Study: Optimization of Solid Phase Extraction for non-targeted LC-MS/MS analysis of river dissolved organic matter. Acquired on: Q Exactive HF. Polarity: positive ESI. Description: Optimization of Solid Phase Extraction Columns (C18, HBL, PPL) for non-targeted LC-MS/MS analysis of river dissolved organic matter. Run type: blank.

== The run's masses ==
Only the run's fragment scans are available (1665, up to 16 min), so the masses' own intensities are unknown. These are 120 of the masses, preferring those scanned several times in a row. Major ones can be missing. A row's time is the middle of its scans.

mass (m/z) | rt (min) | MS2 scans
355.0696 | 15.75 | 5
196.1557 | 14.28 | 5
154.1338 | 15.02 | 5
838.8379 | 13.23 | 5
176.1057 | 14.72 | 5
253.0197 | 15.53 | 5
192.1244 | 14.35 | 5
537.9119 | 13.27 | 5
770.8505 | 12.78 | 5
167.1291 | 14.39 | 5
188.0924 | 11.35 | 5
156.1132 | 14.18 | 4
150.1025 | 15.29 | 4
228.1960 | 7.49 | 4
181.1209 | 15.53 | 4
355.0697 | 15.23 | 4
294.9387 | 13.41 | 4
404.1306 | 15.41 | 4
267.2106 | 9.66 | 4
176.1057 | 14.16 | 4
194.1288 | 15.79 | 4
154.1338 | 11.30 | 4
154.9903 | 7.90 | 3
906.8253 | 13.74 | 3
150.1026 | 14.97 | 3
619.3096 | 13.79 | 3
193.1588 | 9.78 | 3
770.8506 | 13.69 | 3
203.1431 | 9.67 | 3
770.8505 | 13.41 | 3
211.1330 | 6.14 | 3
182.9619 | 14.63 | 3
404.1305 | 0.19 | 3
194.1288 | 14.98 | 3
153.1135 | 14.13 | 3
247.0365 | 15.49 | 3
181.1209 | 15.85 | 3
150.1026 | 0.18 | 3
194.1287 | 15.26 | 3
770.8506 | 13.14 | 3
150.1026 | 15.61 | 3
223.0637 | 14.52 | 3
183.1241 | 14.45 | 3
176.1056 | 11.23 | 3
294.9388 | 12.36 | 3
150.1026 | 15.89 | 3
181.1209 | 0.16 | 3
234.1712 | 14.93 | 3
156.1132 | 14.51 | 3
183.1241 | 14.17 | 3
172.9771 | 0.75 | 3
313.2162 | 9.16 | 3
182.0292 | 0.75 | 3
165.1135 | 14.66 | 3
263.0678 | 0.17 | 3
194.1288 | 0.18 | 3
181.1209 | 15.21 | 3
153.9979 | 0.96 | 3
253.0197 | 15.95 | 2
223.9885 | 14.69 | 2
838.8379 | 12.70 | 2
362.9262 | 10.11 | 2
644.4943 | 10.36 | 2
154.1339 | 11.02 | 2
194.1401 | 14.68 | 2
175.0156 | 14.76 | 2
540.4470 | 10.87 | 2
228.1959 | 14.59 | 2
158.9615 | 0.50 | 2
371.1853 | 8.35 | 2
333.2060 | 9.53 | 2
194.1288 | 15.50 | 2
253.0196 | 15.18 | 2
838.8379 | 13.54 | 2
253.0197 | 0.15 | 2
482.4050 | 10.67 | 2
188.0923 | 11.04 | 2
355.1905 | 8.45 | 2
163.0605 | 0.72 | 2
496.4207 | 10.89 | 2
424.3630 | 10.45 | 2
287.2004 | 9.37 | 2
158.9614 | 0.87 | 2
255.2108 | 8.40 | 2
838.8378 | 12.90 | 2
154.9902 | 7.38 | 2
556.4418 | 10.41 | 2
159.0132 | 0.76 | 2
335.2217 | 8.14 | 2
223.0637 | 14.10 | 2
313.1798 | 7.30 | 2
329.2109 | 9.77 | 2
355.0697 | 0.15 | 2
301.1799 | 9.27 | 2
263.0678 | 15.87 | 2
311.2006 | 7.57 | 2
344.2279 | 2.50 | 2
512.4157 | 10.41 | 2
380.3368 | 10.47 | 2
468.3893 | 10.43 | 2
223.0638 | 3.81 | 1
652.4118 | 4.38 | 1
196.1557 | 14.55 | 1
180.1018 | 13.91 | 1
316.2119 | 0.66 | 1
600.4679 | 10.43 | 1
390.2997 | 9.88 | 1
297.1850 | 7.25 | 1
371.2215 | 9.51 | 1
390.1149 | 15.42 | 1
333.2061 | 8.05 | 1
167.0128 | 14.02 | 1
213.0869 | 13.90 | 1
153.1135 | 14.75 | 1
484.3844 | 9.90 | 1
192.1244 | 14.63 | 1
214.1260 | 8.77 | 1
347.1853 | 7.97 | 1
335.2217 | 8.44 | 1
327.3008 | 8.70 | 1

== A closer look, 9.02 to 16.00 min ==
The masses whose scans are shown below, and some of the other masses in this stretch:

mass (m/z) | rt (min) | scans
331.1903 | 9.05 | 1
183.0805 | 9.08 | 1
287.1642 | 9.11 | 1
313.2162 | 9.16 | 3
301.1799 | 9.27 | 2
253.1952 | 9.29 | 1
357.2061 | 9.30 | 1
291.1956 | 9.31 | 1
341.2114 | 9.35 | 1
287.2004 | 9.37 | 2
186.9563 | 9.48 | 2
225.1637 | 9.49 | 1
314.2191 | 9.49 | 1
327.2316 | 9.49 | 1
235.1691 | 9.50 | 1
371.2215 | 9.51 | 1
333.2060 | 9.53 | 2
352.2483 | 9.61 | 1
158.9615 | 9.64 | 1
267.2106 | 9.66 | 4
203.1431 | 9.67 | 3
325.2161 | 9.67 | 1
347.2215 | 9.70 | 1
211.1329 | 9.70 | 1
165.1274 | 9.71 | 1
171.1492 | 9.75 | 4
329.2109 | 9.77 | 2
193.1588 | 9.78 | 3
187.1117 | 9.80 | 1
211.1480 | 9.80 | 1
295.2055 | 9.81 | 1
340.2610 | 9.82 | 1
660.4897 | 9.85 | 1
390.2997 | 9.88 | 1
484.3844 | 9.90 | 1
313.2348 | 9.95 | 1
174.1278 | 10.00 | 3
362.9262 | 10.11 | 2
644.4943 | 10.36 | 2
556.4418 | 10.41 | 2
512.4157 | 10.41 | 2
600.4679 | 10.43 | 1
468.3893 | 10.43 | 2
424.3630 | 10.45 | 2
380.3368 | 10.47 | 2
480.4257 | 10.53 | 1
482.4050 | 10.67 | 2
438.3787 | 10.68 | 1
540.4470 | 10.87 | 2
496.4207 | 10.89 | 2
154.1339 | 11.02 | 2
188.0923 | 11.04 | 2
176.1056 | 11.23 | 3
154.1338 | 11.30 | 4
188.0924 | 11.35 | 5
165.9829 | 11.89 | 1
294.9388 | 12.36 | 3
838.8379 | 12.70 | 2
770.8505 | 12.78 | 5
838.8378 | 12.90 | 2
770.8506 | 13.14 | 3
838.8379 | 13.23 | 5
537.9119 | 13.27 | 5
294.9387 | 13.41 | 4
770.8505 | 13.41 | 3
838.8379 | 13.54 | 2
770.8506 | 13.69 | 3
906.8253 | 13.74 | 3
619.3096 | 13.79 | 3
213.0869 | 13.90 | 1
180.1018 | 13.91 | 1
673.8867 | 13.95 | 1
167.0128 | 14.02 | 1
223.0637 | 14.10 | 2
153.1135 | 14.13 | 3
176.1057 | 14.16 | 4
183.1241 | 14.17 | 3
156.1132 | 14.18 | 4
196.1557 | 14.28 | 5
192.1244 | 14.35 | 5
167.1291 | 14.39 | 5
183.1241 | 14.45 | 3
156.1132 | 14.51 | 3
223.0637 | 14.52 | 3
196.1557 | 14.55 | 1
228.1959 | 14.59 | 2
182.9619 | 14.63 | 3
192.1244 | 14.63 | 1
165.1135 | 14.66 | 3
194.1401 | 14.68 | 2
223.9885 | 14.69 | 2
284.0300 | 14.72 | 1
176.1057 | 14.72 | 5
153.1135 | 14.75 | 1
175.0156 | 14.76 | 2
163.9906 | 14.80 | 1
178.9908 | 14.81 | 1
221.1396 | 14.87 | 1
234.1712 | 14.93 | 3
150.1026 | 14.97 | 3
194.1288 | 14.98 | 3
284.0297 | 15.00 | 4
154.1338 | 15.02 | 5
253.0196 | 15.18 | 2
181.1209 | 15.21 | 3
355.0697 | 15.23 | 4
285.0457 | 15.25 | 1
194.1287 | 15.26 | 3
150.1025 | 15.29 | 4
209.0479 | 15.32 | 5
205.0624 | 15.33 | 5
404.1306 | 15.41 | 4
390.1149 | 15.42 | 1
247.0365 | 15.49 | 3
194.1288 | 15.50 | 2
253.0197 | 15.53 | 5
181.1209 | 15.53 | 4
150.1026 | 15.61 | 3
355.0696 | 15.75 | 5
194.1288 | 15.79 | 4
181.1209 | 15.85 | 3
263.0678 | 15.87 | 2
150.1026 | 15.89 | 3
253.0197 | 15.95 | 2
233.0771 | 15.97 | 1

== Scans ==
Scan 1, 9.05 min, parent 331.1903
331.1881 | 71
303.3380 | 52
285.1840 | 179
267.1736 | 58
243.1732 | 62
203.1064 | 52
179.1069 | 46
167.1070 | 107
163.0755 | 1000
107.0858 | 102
Ion C20H27O4+, likely [M+H]+ of C20H26O4; structure open.
Assigned peaks: 107.0858 C8H11+; 163.0755 C10H11O2+; 167.1070 C10H15O2+; 179.1069 C11H15O2+; 203.1064 C13H15O2+; 331.1881 precursor
Candidates for C20H26O4 [M+H]+, with the chance of each: 15-Hydroxy-7-oxodehydroabietic acid, CC(C)(O)c1ccc2c(c1)C(=O)CC1C(C)(C(=O)O)CCCC21C, p=10%; CC(C)C1=CC(=O)C2=C(CCC3C(C)(C(=O)O)CCCC23C)C1=O, p=4%; not listed, p=86%

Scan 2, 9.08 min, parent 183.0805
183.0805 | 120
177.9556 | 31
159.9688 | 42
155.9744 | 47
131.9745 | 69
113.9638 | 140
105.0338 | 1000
Benzophenone, O=C(c1ccccc1)c1ccccc1; C13H10O, [M+H]+. No standard was run.
Assigned peaks: 105.0338 C7H5O+ benzoyl; 183.0805 precursor
Candidates for C13H10O [M+H]+, with the chance of each: Benzophenone, O=C(c1ccccc1)c1ccccc1, p=94%; not listed, p=6%

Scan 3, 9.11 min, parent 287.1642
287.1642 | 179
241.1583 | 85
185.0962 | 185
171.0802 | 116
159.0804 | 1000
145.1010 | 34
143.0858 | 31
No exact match. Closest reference: 1,4a-dimethyl-9-oxo-7-propan-2-yl-3,4,10,10a-tetrahydro-2H-phenanthrene-1-carboxylic acid, CC(C)c1ccc2c(c1)C(=O)CC1C(C)(C(=O)O)CCCC21C ([M+H]+ 315.1955), shifted by -28.0313 (-C2H4). So [M+H]+ of C18H22O3. The link is tentative.
Assigned peaks: 145.1010 C11H13+; 159.0804 C11H11O+; 171.0802 C12H11O+; 185.0962 C13H13O+; 241.1583 C17H21O+; 287.1642 precursor

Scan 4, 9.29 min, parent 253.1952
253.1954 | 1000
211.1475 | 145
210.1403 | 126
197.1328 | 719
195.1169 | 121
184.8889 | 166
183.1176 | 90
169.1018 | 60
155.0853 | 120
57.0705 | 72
Tentative composition C19H25+. The call may need more than this one scan.
Assigned peaks: 57.0705 C4H9+; 155.0853 C12H11+; 169.1018 C13H13+; 183.1176 C14H15+; 195.1169 C15H15+; 197.1328 C15H17+; 210.1403 C16H18+•; 253.1954 precursor

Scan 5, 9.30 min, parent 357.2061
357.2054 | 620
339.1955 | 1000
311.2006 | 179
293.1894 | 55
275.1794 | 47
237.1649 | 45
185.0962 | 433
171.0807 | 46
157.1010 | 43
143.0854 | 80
Composition C22H29O4+; not identified further.
Assigned peaks: 143.0854 C11H11+; 157.1010 C12H13+; 171.0807 C12H11O+; 185.0962 C13H13O+; 237.1649 C18H21+; 275.1794 C21H23+; 311.2006 C21H27O2+; 339.1955 C22H27O3+; 357.2054 precursor

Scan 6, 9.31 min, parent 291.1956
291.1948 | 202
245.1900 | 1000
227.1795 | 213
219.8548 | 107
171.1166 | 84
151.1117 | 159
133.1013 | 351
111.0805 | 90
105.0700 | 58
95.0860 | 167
Composition C18H27O3+; not identified further.
Assigned peaks: 95.0860 C7H11+; 105.0700 C8H9+; 111.0805 C7H11O+; 133.1013 C10H13+; 151.1117 C10H15O+; 171.1166 C13H15+; 227.1795 C17H23+; 245.1900 C17H25O+; 291.1948 precursor

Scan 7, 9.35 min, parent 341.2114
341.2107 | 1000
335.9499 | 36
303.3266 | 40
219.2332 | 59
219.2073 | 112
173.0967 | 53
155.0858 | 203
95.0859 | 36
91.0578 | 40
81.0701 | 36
Tentative composition C22H29O3+.

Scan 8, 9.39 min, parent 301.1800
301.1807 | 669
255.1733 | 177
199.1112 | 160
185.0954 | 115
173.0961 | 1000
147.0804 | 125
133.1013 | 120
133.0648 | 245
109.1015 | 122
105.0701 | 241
Tentatively Angustanoic acid G, CC(=O)c1ccc2c(c1)CCC1C(C)(C(=O)O)CCCC21C or a related isomer (C19H24O3, [M+H]+).
Assigned peaks: 105.0701 C8H9+; 109.1015 C8H13+; 133.0648 C9H9O+; 133.1013 C10H13+; 147.0804 C10H11O+; 173.0961 C12H13O+; 199.1112 C14H15O+; 301.1807 precursor
Candidates for C19H24O3 [M+H]+, with the chance of each: Angustanoic acid G, CC(=O)c1ccc2c(c1)CCC1C(C)(C(=O)O)CCCC21C, p=39%; COC(=O)C1(C)CCCC2(C)c3cc(C)ccc3C(=O)CC12, p=6%; not listed, p=55%

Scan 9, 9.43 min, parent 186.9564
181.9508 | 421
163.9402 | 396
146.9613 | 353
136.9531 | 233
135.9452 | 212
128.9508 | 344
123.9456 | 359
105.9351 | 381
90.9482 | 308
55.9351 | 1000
Likely inorganic or metal-containing ion.

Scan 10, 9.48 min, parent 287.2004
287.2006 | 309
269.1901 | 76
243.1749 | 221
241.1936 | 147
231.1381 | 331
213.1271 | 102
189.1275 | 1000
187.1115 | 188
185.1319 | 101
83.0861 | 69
Composition C19H27O2+; not identified further.
Assigned peaks: 83.0861 C6H11+; 185.1319 C14H17+; 187.1115 C13H15O+; 189.1275 C13H17O+; 213.1271 C15H17O+; 231.1381 C15H19O2+; 243.1749 C17H23O+; 269.1901 C19H25O+; 287.2006 precursor

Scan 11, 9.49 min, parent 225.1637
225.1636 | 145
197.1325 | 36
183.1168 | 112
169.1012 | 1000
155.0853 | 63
Composition C17H21+; not identified further.
Assigned peaks: 155.0853 C12H11+; 169.1012 C13H13+; 183.1168 C14H15+; 225.1636 precursor

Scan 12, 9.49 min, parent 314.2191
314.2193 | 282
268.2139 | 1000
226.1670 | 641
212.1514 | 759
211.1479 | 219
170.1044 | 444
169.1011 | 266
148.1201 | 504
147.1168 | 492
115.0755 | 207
Composition C21H29O2+; not identified further. The selected precursor is its M+1 isotope peak.

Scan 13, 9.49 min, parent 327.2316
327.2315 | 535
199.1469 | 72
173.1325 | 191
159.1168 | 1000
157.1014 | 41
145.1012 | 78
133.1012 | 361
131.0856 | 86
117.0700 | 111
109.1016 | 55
Ion C22H31O2+, likely [M+H]+ of C22H30O2; structure open.
Assigned peaks: 109.1016 C8H13+; 117.0700 C9H9+; 131.0856 C10H11+; 133.1012 C10H13+; 145.1012 C11H13+; 157.1014 C12H13+; 159.1168 C12H15+; 173.1325 C13H17+; 327.2315 precursor
Candidates for C22H30O2 [M+H]+, with the chance of each: CC(C)c1ccc2c(c1)CCC1C(C)(C=CC(=O)O)CCCC21C, p=32%; C=Cc1cc2c(cc1C(C)C)CCC1C(C)(C(=O)O)CCCC21C, p=17%; not listed, p=51%

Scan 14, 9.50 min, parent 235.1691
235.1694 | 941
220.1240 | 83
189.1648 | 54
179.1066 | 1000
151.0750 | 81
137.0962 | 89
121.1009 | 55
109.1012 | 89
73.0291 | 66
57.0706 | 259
Ion C15H23O2+, likely [M+H]+ of C15H22O2; structure open.
Assigned peaks: 57.0706 C4H9+; 73.0291 C3H5O2+; 109.1012 C8H13+; 121.1009 C9H13+; 137.0962 C9H13O+; 151.0750 C9H11O2+; 179.1066 C11H15O2+; 189.1648 C14H21+; 235.1694 precursor
Candidates for C15H22O2 [M+H]+, with the chance of each: Petasol, C=C(C)C1CC2(C)C(=CC1=O)CCC(O)C2C, p=37%; 3,5-Ditert-butyl-4-hydroxybenzaldehyde, CC(C)(C)c1cc(C=O)cc(C(C)(C)C)c1O, p=7%; not listed, p=56%

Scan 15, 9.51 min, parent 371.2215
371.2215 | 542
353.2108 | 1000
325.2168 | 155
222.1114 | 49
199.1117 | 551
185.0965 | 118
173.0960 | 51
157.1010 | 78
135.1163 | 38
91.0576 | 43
Composition C23H31O4+; not identified further.
Assigned peaks: 157.1010 C12H13+; 173.0960 C12H13O+; 185.0965 C13H13O+; 199.1117 C14H15O+; 325.2168 C22H29O2+; 353.2108 C23H29O3+; 371.2215 precursor
Candidates for C23H30O4 [M+H]+, with the chance of each: CC(C=CC1(O)C(C)=C(C#CC2CCCCC2)C(=O)CC1(C)C)=CC(=O)O, p=12%; Cc1c(O)ccc2c1C=CC1(C)C3CCC21OC1(OC(C)C(C)C1O)C3C, p=5%; not listed, p=83%

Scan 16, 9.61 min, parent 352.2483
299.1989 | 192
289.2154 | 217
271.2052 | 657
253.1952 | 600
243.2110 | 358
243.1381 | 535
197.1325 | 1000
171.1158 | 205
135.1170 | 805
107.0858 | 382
Ion C20H34NO4+, likely [M+NH4]+ of C20H30O4; structure open.
Assigned peaks: 107.0858 C8H11+; 135.1170 C10H15+; 243.2110 C18H27+; 253.1952 C19H25+

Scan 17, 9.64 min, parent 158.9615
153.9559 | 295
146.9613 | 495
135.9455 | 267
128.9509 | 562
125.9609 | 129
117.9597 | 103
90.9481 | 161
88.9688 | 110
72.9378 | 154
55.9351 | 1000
Likely salt cluster ion.

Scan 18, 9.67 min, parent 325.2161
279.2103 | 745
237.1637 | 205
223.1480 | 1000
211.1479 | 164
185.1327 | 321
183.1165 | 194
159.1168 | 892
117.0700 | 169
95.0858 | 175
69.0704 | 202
Composition C22H29O2+; not identified further.
Assigned peaks: 69.0704 C5H9+; 95.0858 C7H11+; 117.0700 C9H9+; 159.1168 C12H15+; 183.1165 C14H15+; 185.1327 C14H17+; 211.1479 C16H19+; 223.1480 C17H19+; 237.1637 C18H21+; 279.2103 C21H27+

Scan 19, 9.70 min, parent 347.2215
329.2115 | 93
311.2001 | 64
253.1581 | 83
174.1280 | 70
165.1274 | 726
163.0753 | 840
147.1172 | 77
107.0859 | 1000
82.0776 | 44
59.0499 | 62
Ion C21H31O4+, likely [M+H]+ of C21H30O4; structure open.
Assigned peaks: 59.0499 C3H7O+; 107.0859 C8H11+; 147.1172 C11H15+; 163.0753 C10H11O2+; 165.1274 C11H17O+; 311.2001 C21H27O2+; 329.2115 C21H29O3+

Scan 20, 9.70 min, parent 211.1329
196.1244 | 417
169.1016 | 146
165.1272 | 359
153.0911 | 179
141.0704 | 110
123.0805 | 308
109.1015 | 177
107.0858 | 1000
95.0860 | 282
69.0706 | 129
Ion C12H19O3+, likely [M+H]+ of C12H18O3; structure open.
Assigned peaks: 69.0706 C5H9+; 95.0860 C7H11+; 107.0858 C8H11+; 109.1015 C8H13+; 123.0805 C8H11O+; 141.0704 C11H9+; 153.0911 C9H13O2+; 165.1272 C11H17O+

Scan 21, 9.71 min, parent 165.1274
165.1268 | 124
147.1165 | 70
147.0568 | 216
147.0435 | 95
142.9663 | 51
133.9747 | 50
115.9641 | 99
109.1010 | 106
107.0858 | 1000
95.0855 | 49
Composition C11H17O+; not identified further.
Assigned peaks: 95.0855 C7H11+; 107.0858 C8H11+; 109.1010 C8H13+; 147.1165 C11H15+; 165.1268 precursor

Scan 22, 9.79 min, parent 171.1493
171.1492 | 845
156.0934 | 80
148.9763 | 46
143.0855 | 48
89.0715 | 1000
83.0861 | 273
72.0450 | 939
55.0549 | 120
Ion C9H19N2O+, likely [M+H]+ of C9H18N2O; structure open.
Assigned peaks: 55.0549 C4H7+; 72.0450 C3H6NO+; 83.0861 C6H11+; 89.0715 C3H9N2O+; 171.1492 precursor
Candidates for C9H18N2O [M+H]+, with the chance of each: 3-Cyclohexyl-1,1-dimethylurea, CN(C)C(=O)NC1CCCCC1, p=24%; not listed, p=76%

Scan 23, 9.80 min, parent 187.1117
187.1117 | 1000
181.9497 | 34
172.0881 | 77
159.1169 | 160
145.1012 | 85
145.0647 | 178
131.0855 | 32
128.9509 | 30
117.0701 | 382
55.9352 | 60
Tentative composition C13H15O+.
Assigned peaks: 117.0701 C9H9+; 131.0855 C10H11+; 145.0647 C10H9O+; 145.1012 C11H13+; 159.1169 C12H15+; 172.0881 C12H12O+•; 187.1117 precursor

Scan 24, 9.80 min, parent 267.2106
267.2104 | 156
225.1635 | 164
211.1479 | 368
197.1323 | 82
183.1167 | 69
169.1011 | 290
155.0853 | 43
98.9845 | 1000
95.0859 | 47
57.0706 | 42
Composition C20H27+; not identified further. Much of the strong signal is not assigned to this ion.

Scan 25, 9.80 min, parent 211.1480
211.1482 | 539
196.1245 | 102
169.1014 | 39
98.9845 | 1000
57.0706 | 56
Tentative composition C16H19+. The call may need more than this one scan. Much of the strong signal is not assigned to this ion.

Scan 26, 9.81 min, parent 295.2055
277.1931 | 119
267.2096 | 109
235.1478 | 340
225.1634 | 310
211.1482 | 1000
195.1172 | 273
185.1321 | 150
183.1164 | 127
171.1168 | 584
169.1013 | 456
Composition C21H27O+; not identified further.
Assigned peaks: 169.1013 C13H13+; 171.1168 C13H15+; 183.1164 C14H15+; 185.1321 C14H17+; 195.1172 C15H15+; 211.1482 C16H19+; 225.1634 C17H21+; 235.1478 C18H19+

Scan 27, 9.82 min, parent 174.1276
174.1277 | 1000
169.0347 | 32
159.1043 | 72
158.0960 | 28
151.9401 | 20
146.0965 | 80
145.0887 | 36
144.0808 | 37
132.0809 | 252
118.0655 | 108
[M+H]+ of C12H15N; probably 2,2,4-Trimethyl-1,2-dihydroquinoline, CC1=CC(C)(C)Nc2ccccc21 or a near isomer.
Assigned peaks: 118.0655 C8H8N+; 132.0809 C9H10N+; 144.0808 C10H10N+; 145.0887 C10H11N+•; 146.0965 C10H12N+; 158.0960 C11H12N+; 159.1043 C11H13N+•; 174.1277 precursor
Candidates for C12H15N [M+H]+, with the chance of each: 2,2,4-Trimethyl-1,2-dihydroquinoline, CC1=CC(C)(C)Nc2ccccc21, p=43%; not listed, p=57%

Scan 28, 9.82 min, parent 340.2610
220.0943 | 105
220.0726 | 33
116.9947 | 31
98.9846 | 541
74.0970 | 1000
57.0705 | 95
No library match. No formula scored well. Fragments with one fitting formula: 74.0970 C4H12N+, 57.0705 C4H9+.

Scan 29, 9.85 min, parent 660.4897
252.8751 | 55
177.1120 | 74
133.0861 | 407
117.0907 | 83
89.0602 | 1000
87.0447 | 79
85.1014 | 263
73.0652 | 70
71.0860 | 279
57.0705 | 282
Tentatively CCCCCCCCCCOCCOCCOCCOCCOCCOCCOCCOCCOCCOCCOCCO or a related isomer (C32H66O12, [M+NH4]+).
Assigned peaks: 57.0705 C4H9+; 71.0860 C5H11+; 73.0652 C4H9O+; 85.1014 C6H13+; 87.0447 C4H7O2+; 89.0602 C4H9O2+; 117.0907 C6H13O2+; 133.0861 C6H13O3+; 177.1120 C8H17O4+

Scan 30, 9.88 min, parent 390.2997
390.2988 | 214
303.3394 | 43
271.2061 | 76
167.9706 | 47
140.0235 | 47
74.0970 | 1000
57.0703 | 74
Tentative composition C24H40NO3+.
Assigned peaks: 57.0703 C4H9+; 74.0970 C4H12N+; 271.2061 C19H27O+; 390.2988 precursor

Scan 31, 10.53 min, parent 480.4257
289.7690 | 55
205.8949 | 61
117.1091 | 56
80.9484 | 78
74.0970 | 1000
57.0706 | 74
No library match. No formula scored well. Fragments with one fitting formula: 74.0970 C4H12N+, 57.0706 C4H9+.

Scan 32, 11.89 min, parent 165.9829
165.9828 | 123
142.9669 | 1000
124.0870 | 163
Likely inorganic or metal-containing ion.

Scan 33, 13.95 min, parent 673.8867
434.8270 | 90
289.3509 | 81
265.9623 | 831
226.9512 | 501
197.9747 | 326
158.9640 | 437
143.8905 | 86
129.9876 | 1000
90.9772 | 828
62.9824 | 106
Likely inorganic or metal-containing ion.

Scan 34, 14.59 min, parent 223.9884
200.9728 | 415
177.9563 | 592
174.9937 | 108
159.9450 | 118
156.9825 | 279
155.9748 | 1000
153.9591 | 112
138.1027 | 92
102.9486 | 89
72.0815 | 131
Likely inorganic or metal-containing ion.

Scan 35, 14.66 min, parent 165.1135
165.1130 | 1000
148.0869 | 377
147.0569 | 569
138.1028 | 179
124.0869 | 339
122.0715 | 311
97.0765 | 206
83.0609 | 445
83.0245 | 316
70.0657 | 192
Composition C8H13N4+; not identified further.
Assigned peaks: 70.0657 C4H8N+; 83.0609 C4H7N2+; 97.0765 C5H9N2+; 122.0715 C6H8N3+; 124.0869 C6H10N3+; 138.1028 C7H12N3+; 148.0869 C8H10N3+; 165.1130 precursor

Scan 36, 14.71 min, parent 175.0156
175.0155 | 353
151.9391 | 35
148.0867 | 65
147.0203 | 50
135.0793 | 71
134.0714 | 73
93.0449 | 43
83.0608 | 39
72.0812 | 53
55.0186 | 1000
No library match. No formula scored well.

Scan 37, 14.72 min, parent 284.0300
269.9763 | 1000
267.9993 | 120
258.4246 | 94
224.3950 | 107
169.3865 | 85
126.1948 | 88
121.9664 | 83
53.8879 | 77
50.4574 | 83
Likely inorganic or metal-containing ion. A better scan would help confirm this.

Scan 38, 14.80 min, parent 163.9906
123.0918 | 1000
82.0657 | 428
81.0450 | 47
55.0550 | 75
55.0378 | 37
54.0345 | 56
Likely inorganic or metal-containing ion. A better scan would help confirm this.

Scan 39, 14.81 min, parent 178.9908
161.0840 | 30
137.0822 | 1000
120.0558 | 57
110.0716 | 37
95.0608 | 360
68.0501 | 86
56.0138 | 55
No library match. No formula scored well.

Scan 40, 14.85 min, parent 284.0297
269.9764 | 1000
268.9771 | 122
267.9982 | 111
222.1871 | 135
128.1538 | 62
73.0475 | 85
Likely inorganic or metal-containing ion.

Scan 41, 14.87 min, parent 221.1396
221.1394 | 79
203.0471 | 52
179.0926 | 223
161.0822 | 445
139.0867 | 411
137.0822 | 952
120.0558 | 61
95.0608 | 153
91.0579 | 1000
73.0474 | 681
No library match. No formula scored well. Precursor loses C3H6 to 179.0926. Fragments with one fitting formula: 161.0822 C8H9N4+, 139.0867 C7H11N2O+, 137.0822 C6H9N4+, 120.0558 C6H6N3+, 95.0608 C5H7N2+.

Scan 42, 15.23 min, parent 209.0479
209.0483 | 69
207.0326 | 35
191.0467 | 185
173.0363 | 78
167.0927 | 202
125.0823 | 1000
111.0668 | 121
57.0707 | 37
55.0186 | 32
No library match. No formula scored well. Fragments with one fitting formula: 111.0668 C4H7N4+.

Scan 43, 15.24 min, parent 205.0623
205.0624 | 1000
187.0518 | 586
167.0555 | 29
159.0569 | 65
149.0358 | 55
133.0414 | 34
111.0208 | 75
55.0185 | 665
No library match. Ranked ion formulas (unconfirmed): C8H14O4P+ 0.34; C13H10NaO+ 0.17. Precursor loses H2O to 187.0518. Fragments with one fitting formula: 55.0185 C3H3O+.

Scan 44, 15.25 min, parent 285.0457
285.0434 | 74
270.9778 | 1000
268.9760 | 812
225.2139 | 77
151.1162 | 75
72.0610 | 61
Likely inorganic or metal-containing ion.

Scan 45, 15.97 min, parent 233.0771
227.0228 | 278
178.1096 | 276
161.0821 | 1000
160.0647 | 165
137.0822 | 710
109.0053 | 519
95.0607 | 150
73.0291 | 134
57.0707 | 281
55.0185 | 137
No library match. No formula scored well. Fragments with one fitting formula: 161.0821 C8H9N4+, 137.0822 C6H9N4+, 95.0607 C5H7N2+, 73.0291 C3H5O2+, 55.0185 C3H3O+.

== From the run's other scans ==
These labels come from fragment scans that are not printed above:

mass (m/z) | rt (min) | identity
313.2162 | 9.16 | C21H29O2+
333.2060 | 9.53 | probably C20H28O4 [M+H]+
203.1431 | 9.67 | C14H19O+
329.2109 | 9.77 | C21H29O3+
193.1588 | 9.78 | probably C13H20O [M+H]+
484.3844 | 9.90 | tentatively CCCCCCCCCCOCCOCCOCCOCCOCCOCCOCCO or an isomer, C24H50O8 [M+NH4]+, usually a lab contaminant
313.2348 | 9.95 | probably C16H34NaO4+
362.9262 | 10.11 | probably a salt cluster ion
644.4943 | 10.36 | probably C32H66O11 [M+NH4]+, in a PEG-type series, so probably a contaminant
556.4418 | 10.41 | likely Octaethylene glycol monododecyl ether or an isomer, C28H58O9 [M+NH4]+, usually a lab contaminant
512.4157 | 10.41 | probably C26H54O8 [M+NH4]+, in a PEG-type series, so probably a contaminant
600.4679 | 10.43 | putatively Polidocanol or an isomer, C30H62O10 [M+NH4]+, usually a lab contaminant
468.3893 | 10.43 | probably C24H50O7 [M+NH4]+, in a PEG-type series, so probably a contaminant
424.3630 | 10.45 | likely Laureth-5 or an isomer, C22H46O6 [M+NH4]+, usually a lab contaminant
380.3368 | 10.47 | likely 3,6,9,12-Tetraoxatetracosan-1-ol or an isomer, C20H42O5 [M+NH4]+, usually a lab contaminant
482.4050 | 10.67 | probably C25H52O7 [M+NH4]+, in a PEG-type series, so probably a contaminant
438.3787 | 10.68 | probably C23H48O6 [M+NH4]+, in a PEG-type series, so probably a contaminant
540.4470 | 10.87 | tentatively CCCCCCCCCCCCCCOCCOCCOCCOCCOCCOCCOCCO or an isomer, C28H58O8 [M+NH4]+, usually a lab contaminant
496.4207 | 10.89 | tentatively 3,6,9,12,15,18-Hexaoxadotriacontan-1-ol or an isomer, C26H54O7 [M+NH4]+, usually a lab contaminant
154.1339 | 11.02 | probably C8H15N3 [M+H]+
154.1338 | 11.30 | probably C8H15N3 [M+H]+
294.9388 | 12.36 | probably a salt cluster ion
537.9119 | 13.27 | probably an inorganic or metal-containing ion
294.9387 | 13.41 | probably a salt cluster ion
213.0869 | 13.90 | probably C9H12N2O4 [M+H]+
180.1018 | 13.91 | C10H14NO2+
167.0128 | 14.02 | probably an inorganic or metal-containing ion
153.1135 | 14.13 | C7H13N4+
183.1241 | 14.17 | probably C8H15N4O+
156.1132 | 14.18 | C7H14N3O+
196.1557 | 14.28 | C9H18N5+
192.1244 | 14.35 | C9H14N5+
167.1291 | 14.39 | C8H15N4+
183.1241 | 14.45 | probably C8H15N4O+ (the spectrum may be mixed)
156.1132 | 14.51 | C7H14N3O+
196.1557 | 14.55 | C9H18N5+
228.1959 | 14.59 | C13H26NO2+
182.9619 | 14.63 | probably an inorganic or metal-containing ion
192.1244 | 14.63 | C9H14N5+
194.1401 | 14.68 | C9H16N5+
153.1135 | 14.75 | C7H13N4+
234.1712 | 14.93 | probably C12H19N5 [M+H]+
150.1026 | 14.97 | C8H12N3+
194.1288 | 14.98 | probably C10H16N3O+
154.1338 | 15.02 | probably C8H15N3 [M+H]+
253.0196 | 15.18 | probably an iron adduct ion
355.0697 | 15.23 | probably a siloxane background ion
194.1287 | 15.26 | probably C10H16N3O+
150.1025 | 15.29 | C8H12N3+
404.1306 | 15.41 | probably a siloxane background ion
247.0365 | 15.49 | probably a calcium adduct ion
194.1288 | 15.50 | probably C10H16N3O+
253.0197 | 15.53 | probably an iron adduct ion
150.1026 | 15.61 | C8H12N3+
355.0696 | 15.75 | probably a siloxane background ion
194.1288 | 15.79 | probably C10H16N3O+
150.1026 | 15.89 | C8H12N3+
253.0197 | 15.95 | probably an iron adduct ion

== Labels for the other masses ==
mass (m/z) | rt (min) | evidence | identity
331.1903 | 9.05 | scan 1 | probably C20H26O4 [M+H]+
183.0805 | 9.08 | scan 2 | Benzophenone, C13H10O [M+H]+, usually a lab contaminant
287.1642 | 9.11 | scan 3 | probably C18H22O3 [M+H]+
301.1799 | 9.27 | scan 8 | tentatively Angustanoic acid G or an isomer, C19H24O3 [M+H]+
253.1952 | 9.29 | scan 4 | tentatively C19H25+
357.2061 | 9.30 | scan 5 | C22H29O4+
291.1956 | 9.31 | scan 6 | C18H27O3+
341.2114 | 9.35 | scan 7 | tentatively C22H29O3+
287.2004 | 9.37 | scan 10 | C19H27O2+
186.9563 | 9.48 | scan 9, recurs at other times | probably an inorganic or metal-containing ion (perhaps background, or a peak's tail)
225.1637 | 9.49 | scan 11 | C17H21+
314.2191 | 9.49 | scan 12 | perhaps an isotope peak of C21H29O2+
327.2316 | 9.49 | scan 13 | probably C22H30O2 [M+H]+
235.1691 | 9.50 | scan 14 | probably C15H22O2 [M+H]+
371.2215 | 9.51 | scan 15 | C23H31O4+
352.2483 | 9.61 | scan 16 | probably C20H30O4 [M+NH4]+
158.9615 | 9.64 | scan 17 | probably a salt cluster ion
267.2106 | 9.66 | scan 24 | probably C20H27+ (the spectrum may be mixed)
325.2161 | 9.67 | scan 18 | C22H29O2+
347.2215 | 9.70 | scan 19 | probably C21H30O4 [M+H]+
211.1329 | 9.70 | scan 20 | probably C12H18O3 [M+H]+
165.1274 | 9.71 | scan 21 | C11H17O+
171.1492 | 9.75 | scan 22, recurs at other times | probably C9H18N2O [M+H]+ (perhaps background, or a peak's tail)
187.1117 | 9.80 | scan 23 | tentatively C13H15O+
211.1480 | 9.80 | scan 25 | tentatively C16H19+ (the spectrum may be mixed)
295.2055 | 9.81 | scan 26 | C21H27O+
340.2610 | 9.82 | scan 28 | unlabelled
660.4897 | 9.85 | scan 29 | tentatively CCCCCCCCCCOCCOCCOCCOCCOCCOCCOCCOCCOCCOCCOCCO or an isomer, C32H66O12 [M+NH4]+, usually a lab contaminant
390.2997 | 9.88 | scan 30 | tentatively C24H40NO3+
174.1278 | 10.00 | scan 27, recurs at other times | likely 2,2,4-Trimethyl-1,2-dihydroquinoline or an isomer, C12H15N [M+H]+, usually a lab contaminant (perhaps background, or a peak's tail)
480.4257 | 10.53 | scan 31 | unlabelled
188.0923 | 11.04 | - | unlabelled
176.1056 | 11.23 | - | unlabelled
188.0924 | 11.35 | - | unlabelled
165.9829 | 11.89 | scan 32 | probably an inorganic or metal-containing ion
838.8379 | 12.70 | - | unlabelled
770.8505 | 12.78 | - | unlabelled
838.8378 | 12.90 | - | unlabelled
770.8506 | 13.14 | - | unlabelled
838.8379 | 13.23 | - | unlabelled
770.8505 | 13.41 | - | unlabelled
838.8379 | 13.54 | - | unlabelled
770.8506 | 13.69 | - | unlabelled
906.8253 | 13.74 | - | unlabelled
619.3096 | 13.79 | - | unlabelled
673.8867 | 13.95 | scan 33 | probably an inorganic or metal-containing ion
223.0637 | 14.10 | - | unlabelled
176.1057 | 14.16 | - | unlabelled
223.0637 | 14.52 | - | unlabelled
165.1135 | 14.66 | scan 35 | C8H13N4+
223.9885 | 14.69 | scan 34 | probably an inorganic or metal-containing ion
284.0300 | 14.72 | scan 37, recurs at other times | probably an inorganic or metal-containing ion (perhaps background, or a peak's tail)
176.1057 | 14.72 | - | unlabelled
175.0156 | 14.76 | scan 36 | unlabelled
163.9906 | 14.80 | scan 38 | probably an inorganic or metal-containing ion
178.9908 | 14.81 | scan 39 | unlabelled
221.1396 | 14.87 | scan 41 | unlabelled
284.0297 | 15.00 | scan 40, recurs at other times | probably an inorganic or metal-containing ion (perhaps background, or a peak's tail)
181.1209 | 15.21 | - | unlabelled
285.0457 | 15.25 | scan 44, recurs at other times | probably an inorganic or metal-containing ion (perhaps background, or a peak's tail)
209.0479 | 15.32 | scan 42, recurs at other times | unlabelled (perhaps background, or a peak's tail)
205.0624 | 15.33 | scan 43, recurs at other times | unlabelled (perhaps background, or a peak's tail)
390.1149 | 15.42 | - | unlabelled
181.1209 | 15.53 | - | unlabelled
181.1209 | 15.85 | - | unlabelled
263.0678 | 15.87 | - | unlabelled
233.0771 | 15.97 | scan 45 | unlabelled